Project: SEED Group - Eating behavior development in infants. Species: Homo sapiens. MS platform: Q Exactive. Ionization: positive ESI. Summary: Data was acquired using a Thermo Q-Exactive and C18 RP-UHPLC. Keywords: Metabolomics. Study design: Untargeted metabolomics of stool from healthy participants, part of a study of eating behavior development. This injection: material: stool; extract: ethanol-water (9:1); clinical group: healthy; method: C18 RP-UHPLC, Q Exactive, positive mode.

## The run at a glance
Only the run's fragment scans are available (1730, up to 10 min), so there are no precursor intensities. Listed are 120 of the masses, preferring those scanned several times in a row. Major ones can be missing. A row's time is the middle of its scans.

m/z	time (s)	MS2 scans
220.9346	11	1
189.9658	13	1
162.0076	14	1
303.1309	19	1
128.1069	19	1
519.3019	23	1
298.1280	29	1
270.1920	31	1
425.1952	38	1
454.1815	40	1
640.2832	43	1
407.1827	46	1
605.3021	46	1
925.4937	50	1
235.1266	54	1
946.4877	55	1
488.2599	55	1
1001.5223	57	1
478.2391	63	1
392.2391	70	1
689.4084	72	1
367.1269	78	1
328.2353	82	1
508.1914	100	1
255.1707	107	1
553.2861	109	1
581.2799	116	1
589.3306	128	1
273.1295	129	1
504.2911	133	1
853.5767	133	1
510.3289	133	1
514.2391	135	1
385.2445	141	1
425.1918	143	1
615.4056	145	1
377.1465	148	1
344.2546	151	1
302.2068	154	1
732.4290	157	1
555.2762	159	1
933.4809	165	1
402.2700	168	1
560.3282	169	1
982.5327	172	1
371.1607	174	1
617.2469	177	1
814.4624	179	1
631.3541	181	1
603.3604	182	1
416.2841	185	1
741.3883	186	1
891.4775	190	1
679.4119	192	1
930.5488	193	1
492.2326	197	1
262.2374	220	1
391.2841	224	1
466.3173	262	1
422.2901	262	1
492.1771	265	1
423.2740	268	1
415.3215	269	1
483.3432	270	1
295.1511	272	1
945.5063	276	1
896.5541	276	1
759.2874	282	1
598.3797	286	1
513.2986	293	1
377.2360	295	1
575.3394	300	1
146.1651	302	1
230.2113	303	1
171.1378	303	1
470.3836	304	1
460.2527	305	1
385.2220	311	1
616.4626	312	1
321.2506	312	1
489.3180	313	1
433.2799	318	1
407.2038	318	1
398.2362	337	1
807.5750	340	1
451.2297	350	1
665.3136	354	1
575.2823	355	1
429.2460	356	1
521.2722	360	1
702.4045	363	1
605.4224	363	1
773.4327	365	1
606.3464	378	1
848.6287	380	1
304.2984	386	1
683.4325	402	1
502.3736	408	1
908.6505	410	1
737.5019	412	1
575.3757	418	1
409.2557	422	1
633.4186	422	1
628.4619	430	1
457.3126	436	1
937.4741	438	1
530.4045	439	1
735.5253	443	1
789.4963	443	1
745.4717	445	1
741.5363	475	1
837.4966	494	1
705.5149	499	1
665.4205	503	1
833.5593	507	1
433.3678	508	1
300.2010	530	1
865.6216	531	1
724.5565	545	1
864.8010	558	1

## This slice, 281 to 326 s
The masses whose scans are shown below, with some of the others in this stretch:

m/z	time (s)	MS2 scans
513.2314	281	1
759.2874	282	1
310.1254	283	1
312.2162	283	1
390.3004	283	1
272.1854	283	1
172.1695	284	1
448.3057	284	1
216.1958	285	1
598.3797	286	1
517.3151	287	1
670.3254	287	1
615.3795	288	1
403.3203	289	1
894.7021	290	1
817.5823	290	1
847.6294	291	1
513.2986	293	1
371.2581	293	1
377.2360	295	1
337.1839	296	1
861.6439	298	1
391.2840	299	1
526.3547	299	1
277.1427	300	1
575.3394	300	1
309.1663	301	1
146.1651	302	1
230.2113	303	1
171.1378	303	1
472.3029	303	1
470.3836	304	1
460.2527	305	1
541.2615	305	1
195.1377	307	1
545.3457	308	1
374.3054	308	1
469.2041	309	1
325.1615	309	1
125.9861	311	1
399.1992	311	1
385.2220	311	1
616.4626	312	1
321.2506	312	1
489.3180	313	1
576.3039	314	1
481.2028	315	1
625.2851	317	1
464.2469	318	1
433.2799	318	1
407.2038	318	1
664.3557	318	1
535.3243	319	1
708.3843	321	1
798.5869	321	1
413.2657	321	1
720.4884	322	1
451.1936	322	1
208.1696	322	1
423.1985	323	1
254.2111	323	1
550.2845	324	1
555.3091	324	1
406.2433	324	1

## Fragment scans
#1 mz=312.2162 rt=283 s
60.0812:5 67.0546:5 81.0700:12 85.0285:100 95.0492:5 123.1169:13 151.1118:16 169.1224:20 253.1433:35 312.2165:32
CAR 10:2, C17H29NO4, [M+H]+; acylcarnitine by its class-specific fragments.
Peak assignments:
60.0812 = C3H10N+
67.0546 = C5H7+
81.0700 = C6H9+
85.0285 = C4H5O2+
95.0492 = C6H7O+
123.1169 = C9H15+ loss of C8H15NO4
151.1118 = C10H15O+ loss of C7H15NO3
169.1224 = C10H17O2+ loss of C7H13NO2
253.1433 = C14H21O4+ loss of C3H9N
312.2165 = C17H30NO4+ precursor

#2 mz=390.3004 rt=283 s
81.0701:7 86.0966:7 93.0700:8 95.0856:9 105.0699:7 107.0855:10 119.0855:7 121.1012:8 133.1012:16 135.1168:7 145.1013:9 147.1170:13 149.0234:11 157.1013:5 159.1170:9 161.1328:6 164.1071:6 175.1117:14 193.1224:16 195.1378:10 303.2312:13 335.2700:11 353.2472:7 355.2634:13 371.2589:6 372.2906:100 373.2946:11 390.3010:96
The ion is C24H40NO3+. Likely class: Steroids and steroid derivatives.
Peak assignments:
81.0701 = C6H9+
86.0966 = C5H12N+
93.0700 = C7H9+
95.0856 = C7H11+
105.0699 = C8H9+
107.0855 = C8H11+
119.0855 = C9H11+
121.1012 = C9H13+
135.1168 = C10H15+
145.1013 = C11H13+
147.1170 = C11H15+
149.0234 = C8H5O3+
157.1013 = C12H13+
159.1170 = C12H15+
161.1328 = C12H17+
164.1071 = C10H14NO+
175.1117 = C12H15O+
193.1224 = C12H17O2+ loss of C12H23NO
195.1378 = C12H19O2+ loss of C12H21NO
303.2312 = C20H31O2+ loss of C4H9NO
355.2634 = C24H35O2+ loss of H2O + NH3
372.2906 = C24H38NO2+ loss of H2O
390.3010 = C24H40NO3+ precursor

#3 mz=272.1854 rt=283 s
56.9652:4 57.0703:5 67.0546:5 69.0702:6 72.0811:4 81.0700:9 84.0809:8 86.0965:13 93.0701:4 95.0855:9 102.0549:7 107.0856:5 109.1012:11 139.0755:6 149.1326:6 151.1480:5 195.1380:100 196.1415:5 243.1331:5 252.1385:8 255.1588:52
The ion is C14H26NO4+.
Peak assignments:
57.0703 = C4H9+
67.0546 = C5H7+
69.0702 = C5H9+
81.0700 = C6H9+ loss of C8H17NO4
93.0701 = C7H9+ loss of C7H17NO4
95.0855 = C7H11+ loss of C7H15NO4
107.0856 = C8H11+ loss of C6H15NO4
109.1012 = C8H13+ loss of C6H13NO4
139.0755 = C8H11O2+ loss of C6H15NO2
149.1326 = C11H17+ loss of C3H9NO4
151.1480 = C11H19+ loss of C3H7NO4
195.1380 = C12H19O2+ loss of C2H7NO2
255.1588 = C14H23O4+ loss of NH3

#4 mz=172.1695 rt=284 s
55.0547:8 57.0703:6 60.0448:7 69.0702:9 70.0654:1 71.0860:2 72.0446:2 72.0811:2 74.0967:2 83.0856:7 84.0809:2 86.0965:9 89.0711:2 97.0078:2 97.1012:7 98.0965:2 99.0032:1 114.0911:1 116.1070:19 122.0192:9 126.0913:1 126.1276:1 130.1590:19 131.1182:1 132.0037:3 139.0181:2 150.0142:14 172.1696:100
C10H22NO+; most likely C10H21NO as [M+H]+. No structure assigned.
Peak assignments:
55.0547 = C4H7+ loss of C6H15NO
57.0703 = C4H9+ loss of C6H13NO
60.0448 = C2H6NO+ loss of C8H16
69.0702 = C5H9+ loss of C5H13NO
70.0654 = C4H8N+ loss of C6H14O
71.0860 = C5H11+ loss of C5H11NO
72.0446 = C3H6NO+ loss of C7H16
72.0811 = C4H10N+ loss of C6H12O
74.0967 = C4H12N+ loss of C6H10O
83.0856 = C6H11+ loss of C4H11NO
84.0809 = C5H10N+ loss of C5H12O
86.0965 = C5H12N+ loss of C5H10O
97.1012 = C7H13+ loss of C3H9NO
98.0965 = C6H12N+ loss of C4H10O
114.0911 = C6H12NO+ loss of C4H10
116.1070 = C6H14NO+ loss of C4H8
126.1276 = C8H16N+ loss of C2H6O
130.1590 = C8H20N+ loss of C2H2O
172.1696 = C10H22NO+ precursor

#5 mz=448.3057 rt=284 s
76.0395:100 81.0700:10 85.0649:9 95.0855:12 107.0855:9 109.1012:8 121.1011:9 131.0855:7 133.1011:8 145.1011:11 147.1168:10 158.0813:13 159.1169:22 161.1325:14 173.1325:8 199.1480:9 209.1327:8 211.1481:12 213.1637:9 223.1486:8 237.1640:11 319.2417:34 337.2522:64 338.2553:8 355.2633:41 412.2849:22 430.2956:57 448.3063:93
C26H42NO5+; most likely C26H41NO5 as [M+H]+. No structure assigned. Likely class: Steroids and steroid derivatives.
Ranked candidates for C26H41NO5 [M+H]+:
7-oxo-glycolithocholate, CC(CCC(=O)NCC(=O)O)C1CCC2C3C(=O)CC4CC(O)CCC4(C)C3CCC12C (0.18)
CC(CCC(=O)NCC(=O)O)C1CCC2C3CC(=O)C4CC(O)CCC4(C)C3CCC12C (in silico) (0.03)
something else (0.79)
Peak assignments:
76.0395 = C2H6NO2+
81.0700 = C6H9+
85.0649 = C5H9O+
95.0855 = C7H11+
107.0855 = C8H11+
109.1012 = C8H13+
121.1011 = C9H13+
131.0855 = C10H11+
145.1011 = C11H13+
147.1168 = C11H15+
158.0813 = C7H12NO3+
159.1169 = C12H15+
161.1325 = C12H17+
173.1325 = C13H17+
199.1480 = C15H19+
209.1327 = C16H17+
211.1481 = C16H19+
213.1637 = C16H21+
223.1486 = C17H19+
237.1640 = C18H21+
319.2417 = C24H31+
337.2522 = C24H33O+
355.2633 = C24H35O2+ loss of C2H7NO3
412.2849 = C26H38NO3+ loss of 2 H2O
430.2956 = C26H40NO4+ loss of H2O
448.3063 = C26H42NO5+ precursor

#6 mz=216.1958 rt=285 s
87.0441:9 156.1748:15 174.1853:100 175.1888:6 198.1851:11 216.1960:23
The ion is C12H26NO2+. Likely class: Carboxylic acids and derivatives.
Peak assignments:
87.0441 = C4H7O2+ loss of C8H19N
156.1748 = C10H22N+ loss of C2H4O2
174.1853 = C10H24NO+ loss of C2H2O
198.1851 = C12H24NO+ loss of H2O
216.1960 = C12H26NO2+ precursor

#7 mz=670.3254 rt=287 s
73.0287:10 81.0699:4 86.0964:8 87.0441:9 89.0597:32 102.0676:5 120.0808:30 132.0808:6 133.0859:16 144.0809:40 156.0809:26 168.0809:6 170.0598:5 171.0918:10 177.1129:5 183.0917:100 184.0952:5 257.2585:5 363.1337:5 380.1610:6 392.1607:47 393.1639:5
Low-mass fragments fit 171.0918 C11H11N2+, 156.0809 C11H10N+, 144.0809 C10H10N+, 132.0808 C9H10N+, 120.0808 C8H10N+, 89.0597 C4H9O2+, 87.0441 C4H7O2+, 86.0964 C5H12N+, 73.0287 C3H5O2+.

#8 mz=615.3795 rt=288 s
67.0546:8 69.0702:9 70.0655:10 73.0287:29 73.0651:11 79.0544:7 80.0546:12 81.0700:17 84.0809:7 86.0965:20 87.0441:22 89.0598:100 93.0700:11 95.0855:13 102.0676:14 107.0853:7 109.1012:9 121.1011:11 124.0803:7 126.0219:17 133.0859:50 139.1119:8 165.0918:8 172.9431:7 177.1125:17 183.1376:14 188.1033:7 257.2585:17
Low-mass fragments fit 165.0918 C10H13O2+, 139.1119 C9H15O+, 121.1011 C9H13+, 109.1012 C8H13+, 107.0853 C8H11+, 95.0855 C7H11+, 93.0700 C7H9+, 89.0598 C4H9O2+, 87.0441 C4H7O2+, 86.0965 C5H12N+, 84.0809 C5H10N+, 81.0700 C6H9+, 79.0544 C6H7+, 73.0651 C4H9O+, 73.0287 C3H5O2+, 70.0655 C4H8N+, 69.0702 C5H9+, 67.0546 C5H7+.

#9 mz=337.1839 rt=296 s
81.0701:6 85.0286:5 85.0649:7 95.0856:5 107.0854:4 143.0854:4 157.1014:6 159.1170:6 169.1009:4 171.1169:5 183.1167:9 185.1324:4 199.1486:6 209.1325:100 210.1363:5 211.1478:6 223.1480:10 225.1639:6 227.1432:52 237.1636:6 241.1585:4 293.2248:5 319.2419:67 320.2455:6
Low-mass fragments fit 171.1169 C13H15+, 159.1170 C12H15+, 157.1014 C12H13+, 85.0649 C5H9O+, 81.0701 C6H9+.

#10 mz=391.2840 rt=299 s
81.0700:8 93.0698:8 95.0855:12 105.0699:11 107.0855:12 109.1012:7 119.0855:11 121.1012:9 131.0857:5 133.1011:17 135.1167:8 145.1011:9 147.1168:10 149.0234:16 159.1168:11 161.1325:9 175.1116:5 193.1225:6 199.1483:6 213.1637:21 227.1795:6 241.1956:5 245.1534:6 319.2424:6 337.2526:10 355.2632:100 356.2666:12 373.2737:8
cholic acid, C24H40O5, [M+H-H2O]+, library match (level 2). SMILES CC(CCC(=O)O)C1CCC2C3C(O)CC4CC(O)CCC4(C)C3CC(O)C12C The isomer 1beta,3alpha,7alpha-Trihydroxy-5beta-cholan-24-oic Acid (CC(CCC(=O)O)C1CCC2C3C(O)CC4CC(O)CC(O)C4(C)C3CCC12C) fits about as well.
Peak assignments:
95.0855 = C7H11+
105.0699 = C8H9+
107.0855 = C8H11+
109.1012 = C8H13+
119.0855 = C9H11+
121.1012 = C9H13+
131.0857 = C10H11+
135.1167 = C10H15+
145.1011 = C11H13+
147.1168 = C11H15+
159.1168 = C12H15+
161.1325 = C12H17+
175.1116 = C12H15O+
193.1225 = C12H17O2+ loss of C12H22O2
199.1483 = C15H19+ loss of C9H20O4
213.1637 = C16H21+ loss of C8H18O4
227.1795 = C17H23+ loss of C7H16O4
241.1956 = C18H25+ loss of C6H14O4
245.1534 = C16H21O2+ loss of C8H18O2
319.2424 = C24H31+
337.2526 = C24H33O+ loss of 3 H2O
355.2632 = C24H35O2+ loss of 2 H2O

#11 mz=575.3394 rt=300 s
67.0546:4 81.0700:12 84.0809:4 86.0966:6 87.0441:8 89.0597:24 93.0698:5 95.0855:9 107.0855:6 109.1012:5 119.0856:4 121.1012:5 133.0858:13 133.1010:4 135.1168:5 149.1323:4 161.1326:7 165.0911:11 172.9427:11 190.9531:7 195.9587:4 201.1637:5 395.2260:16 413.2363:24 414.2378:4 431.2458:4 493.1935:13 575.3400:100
Low-mass fragments fit 161.1326 C12H17+, 149.1323 C11H17+, 135.1168 C10H15+, 121.1012 C9H13+, 119.0856 C9H11+, 109.1012 C8H13+, 107.0855 C8H11+, 95.0855 C7H11+, 93.0698 C7H9+, 89.0597 C4H9O2+, 87.0441 C4H7O2+, 86.0966 C5H12N+, 84.0809 C5H10N+, 81.0700 C6H9+, 67.0546 C5H7+.

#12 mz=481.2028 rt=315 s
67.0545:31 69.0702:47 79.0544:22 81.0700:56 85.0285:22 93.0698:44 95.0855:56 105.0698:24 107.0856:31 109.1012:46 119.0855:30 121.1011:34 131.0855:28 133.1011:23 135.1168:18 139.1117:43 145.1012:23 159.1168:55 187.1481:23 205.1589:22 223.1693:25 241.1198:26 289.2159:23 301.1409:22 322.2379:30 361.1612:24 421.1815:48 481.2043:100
Mass differences fit C2H4O2 to 421.1815, C6H12O6 to 301.1409. Tentative formulas, best first: C19H33N2O12+, score 0.77. If right, neutral C19H32N2O12, [M+H]+. If C19H33N2O12+: fragments: 421.1815 C17H29N2O10+, 361.1612 C15H25N2O8+, 301.1409 C13H21N2O6+, 223.1693 C14H23O2+, 205.1589 C14H21O+, 187.1481 C14H19+, 159.1168 C12H15+, 145.1012 C11H13+, 139.1117 C9H15O+, 135.1168 C10H15+, 131.0855 C10H11+, 121.1011 C9H13+, 119.0855 C9H11+, 109.1012 C8H13+, 107.0856 C8H11+, 105.0698 C8H9+, 95.0855 C7H11+, 93.0698 C7H9+, 85.0285 C4H5O2+, 81.0700 C6H9+, 79.0544 C6H7+, 69.0702 C5H9+, 67.0545 C5H7+.

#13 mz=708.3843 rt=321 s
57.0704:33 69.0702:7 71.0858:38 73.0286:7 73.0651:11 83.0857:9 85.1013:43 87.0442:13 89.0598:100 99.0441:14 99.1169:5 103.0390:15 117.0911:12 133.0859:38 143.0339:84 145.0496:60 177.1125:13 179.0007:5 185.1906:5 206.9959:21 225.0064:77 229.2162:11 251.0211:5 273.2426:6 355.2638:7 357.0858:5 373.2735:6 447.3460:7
Low-mass fragments fit 117.0911 C6H13O2+, 103.0390 C4H7O3+, 99.1169 C7H15+, 99.0441 C5H7O2+, 89.0598 C4H9O2+, 87.0442 C4H7O2+, 85.1013 C6H13+, 83.0857 C6H11+, 73.0651 C4H9O+, 73.0286 C3H5O2+, 71.0858 C5H11+, 69.0702 C5H9+, 57.0704 C4H9+.

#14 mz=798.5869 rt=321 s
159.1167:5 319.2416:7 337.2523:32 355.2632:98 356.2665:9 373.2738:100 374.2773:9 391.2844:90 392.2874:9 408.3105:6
Ion formula probably C48H80NO8+. This ion alone may not settle the call.
Peak assignments:
159.1167 = C12H15+
319.2416 = C24H31+
337.2523 = C24H33O+
355.2632 = C24H35O2+
373.2738 = C24H37O3+
391.2844 = C24H39O4+
408.3105 = C24H42NO4+

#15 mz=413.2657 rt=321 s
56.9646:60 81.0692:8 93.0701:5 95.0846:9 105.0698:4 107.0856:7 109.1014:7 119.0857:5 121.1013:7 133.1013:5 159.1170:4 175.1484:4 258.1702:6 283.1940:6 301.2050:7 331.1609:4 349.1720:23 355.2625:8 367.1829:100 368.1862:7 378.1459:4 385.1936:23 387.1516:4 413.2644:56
Ion formula probably C24H38NaO4+. A better scan would help confirm this. Much of the strong signal is not assigned to this ion.

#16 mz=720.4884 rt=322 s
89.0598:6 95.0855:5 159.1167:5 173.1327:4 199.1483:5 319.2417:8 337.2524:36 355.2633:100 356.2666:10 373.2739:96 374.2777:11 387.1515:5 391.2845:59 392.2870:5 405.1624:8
Low-mass fragments fit 159.1167 C12H15+, 89.0598 C4H9O2+.

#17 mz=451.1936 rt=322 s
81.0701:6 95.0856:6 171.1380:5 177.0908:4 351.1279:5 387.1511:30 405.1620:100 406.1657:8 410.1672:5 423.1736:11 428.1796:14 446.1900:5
Low-mass fragments fit 95.0856 C7H11+, 81.0701 C6H9+.

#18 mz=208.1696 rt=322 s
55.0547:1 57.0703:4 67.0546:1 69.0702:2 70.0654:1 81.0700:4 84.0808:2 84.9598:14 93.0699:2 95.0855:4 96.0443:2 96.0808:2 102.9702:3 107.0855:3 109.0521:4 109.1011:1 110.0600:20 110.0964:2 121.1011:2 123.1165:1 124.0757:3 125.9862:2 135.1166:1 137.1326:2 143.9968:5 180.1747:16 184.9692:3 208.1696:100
C13H22NO+; most likely C13H21NO as [M+H]+. No structure assigned.
Peak assignments:
55.0547 = C4H7+ loss of C9H15NO
57.0703 = C4H9+ loss of C9H13NO
67.0546 = C5H7+ loss of C8H15NO
69.0702 = C5H9+ loss of C8H13NO
70.0654 = C4H8N+ loss of C9H14O
81.0700 = C6H9+ loss of C7H13NO
84.0808 = C5H10N+ loss of C8H12O
93.0699 = C7H9+ loss of C6H13NO
95.0855 = C7H11+ loss of C6H11NO
96.0443 = C5H6NO+ loss of C8H16
96.0808 = C6H10N+ loss of C7H12O
107.0855 = C8H11+ loss of C5H11NO
109.0521 = C6H7NO+•
109.1011 = C8H13+ loss of C5H9NO
110.0600 = C6H8NO+ loss of C7H14
110.0964 = C7H12N+ loss of C6H10O
121.1011 = C9H13+ loss of C4H9NO
123.1165 = C9H15+ loss of C4H7NO
124.0757 = C7H10NO+ loss of C6H12
135.1166 = C10H15+ loss of C3H7NO
137.1326 = C10H17+ loss of C3H5NO
180.1747 = C12H22N+ loss of CO
208.1696 = C13H22NO+ precursor

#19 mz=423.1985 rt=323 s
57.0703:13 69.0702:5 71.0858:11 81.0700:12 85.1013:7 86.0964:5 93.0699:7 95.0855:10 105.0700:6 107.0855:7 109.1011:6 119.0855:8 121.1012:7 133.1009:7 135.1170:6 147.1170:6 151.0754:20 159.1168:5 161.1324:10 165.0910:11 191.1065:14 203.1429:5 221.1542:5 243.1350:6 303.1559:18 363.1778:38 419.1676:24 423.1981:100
Mass differences fit C2H4O2 to 363.1778, C6H12O6 to 243.1350. Low-mass fragments fit 161.1324 C12H17+, 159.1168 C12H15+, 147.1170 C11H15+, 135.1170 C10H15+, 121.1012 C9H13+, 119.0855 C9H11+, 109.1011 C8H13+, 107.0855 C8H11+, 105.0700 C8H9+, 95.0855 C7H11+, 93.0699 C7H9+, 86.0964 C5H12N+, 85.1013 C6H13+, 81.0700 C6H9+, 71.0858 C5H11+, 69.0702 C5H9+, 57.0703 C4H9+.

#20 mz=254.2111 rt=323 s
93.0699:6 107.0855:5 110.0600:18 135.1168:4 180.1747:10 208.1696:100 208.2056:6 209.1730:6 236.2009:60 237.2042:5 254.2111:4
The ion is C15H28NO2+.
Peak assignments:
93.0699 = C7H9+ loss of C8H19NO2
107.0855 = C8H11+ loss of C7H17NO2
110.0600 = C6H8NO+ loss of C9H20O
135.1168 = C10H15+ loss of C5H13NO2
180.1747 = C12H22N+ loss of C3H6O2
208.1696 = C13H22NO+ loss of C2H6O
208.2056 = C14H26N+ loss of CH2O2
236.2009 = C15H26NO+ loss of H2O
254.2111 = C15H28NO2+ precursor

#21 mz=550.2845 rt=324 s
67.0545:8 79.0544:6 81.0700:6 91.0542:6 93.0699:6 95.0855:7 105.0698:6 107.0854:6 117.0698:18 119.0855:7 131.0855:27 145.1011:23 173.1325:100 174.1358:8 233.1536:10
C25H44NO12+; most likely C25H40O12 as [M+NH4]+. No structure assigned.
Peak assignments:
67.0545 = C5H7+
79.0544 = C6H7+
81.0700 = C6H9+
91.0542 = C7H7+
93.0699 = C7H9+
95.0855 = C7H11+
105.0698 = C8H9+
107.0854 = C8H11+
117.0698 = C9H9+
119.0855 = C9H11+
131.0855 = C10H11+
145.1011 = C11H13+
173.1325 = C13H17+
233.1536 = C15H21O2+

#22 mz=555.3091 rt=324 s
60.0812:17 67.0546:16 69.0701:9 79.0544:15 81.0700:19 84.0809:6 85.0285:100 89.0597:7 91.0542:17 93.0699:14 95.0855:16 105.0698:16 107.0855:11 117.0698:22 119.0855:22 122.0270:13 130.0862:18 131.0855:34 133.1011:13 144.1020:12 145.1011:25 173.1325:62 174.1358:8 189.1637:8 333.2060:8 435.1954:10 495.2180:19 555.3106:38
Low-mass fragments fit 173.1325 C13H17+, 145.1011 C11H13+, 144.1020 C7H14NO2+, 131.0855 C10H11+, 130.0862 C6H12NO2+, 119.0855 C9H11+, 117.0698 C9H9+, 107.0855 C8H11+, 105.0698 C8H9+, 95.0855 C7H11+, 93.0699 C7H9+, 91.0542 C7H7+, 89.0597 C4H9O2+, 85.0285 C4H5O2+, 84.0809 C5H10N+, 81.0700 C6H9+, 79.0544 C6H7+, 69.0701 C5H9+, 67.0546 C5H7+, 60.0812 C3H10N+. Tentative formulas, best first: C28H47N2O7S+, score 0.18.

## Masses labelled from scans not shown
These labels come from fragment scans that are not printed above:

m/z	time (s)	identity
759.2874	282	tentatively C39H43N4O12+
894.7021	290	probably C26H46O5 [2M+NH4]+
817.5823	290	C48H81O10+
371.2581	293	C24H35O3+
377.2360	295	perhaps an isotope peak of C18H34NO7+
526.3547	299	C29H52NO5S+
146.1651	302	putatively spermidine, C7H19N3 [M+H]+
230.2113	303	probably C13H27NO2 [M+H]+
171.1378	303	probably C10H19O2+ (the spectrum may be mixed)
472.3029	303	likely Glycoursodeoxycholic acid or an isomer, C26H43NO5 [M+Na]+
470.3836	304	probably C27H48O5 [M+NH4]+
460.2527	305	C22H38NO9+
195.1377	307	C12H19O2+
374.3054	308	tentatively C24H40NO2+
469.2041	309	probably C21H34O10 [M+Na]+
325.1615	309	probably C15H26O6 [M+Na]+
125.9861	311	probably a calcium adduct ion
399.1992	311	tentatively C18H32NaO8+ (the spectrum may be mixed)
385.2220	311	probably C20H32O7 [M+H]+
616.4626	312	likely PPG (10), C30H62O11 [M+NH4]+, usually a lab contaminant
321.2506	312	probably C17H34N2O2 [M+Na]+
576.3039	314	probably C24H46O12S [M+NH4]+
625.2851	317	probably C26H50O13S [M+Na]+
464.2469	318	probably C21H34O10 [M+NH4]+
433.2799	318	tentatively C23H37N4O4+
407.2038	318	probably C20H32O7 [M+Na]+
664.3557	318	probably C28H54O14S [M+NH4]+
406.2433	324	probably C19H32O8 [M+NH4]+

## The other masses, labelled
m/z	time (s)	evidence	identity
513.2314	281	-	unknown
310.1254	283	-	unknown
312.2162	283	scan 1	CAR 10:2, C17H29NO4 [M+H]+
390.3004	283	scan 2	C24H40NO3+
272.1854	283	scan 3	C14H26NO4+
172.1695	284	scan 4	probably C10H21NO [M+H]+
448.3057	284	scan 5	probably C26H41NO5 [M+H]+
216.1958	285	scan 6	C12H26NO2+
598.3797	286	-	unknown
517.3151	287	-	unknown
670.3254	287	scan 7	unknown
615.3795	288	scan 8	unknown
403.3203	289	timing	probably [M+H-2H2O]+ of the molecule that gives 894.7021 (C26H46O5)
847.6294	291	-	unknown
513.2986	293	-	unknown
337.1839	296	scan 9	unknown
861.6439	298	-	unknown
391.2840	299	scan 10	putatively cholic acid or an isomer, C24H40O5 [M+H-H2O]+
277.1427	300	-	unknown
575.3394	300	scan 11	unknown
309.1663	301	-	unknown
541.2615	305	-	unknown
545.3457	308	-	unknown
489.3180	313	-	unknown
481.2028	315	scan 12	unknown
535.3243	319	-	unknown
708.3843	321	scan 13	unknown
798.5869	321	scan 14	tentatively C48H80NO8+
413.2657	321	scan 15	tentatively C24H38NaO4+ (the spectrum may be mixed)
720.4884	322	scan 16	unknown
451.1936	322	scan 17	unknown
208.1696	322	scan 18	probably C13H21NO [M+H]+
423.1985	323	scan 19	unknown
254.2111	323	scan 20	C15H28NO2+
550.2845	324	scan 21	probably C25H40O12 [M+NH4]+
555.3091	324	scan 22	unknown

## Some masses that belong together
- At 290 s, 2 masses probably come from one molecule, C26H46O5: 894.7021 [2M+NH4]+ and 403.3203 [M+H-2H2O]+.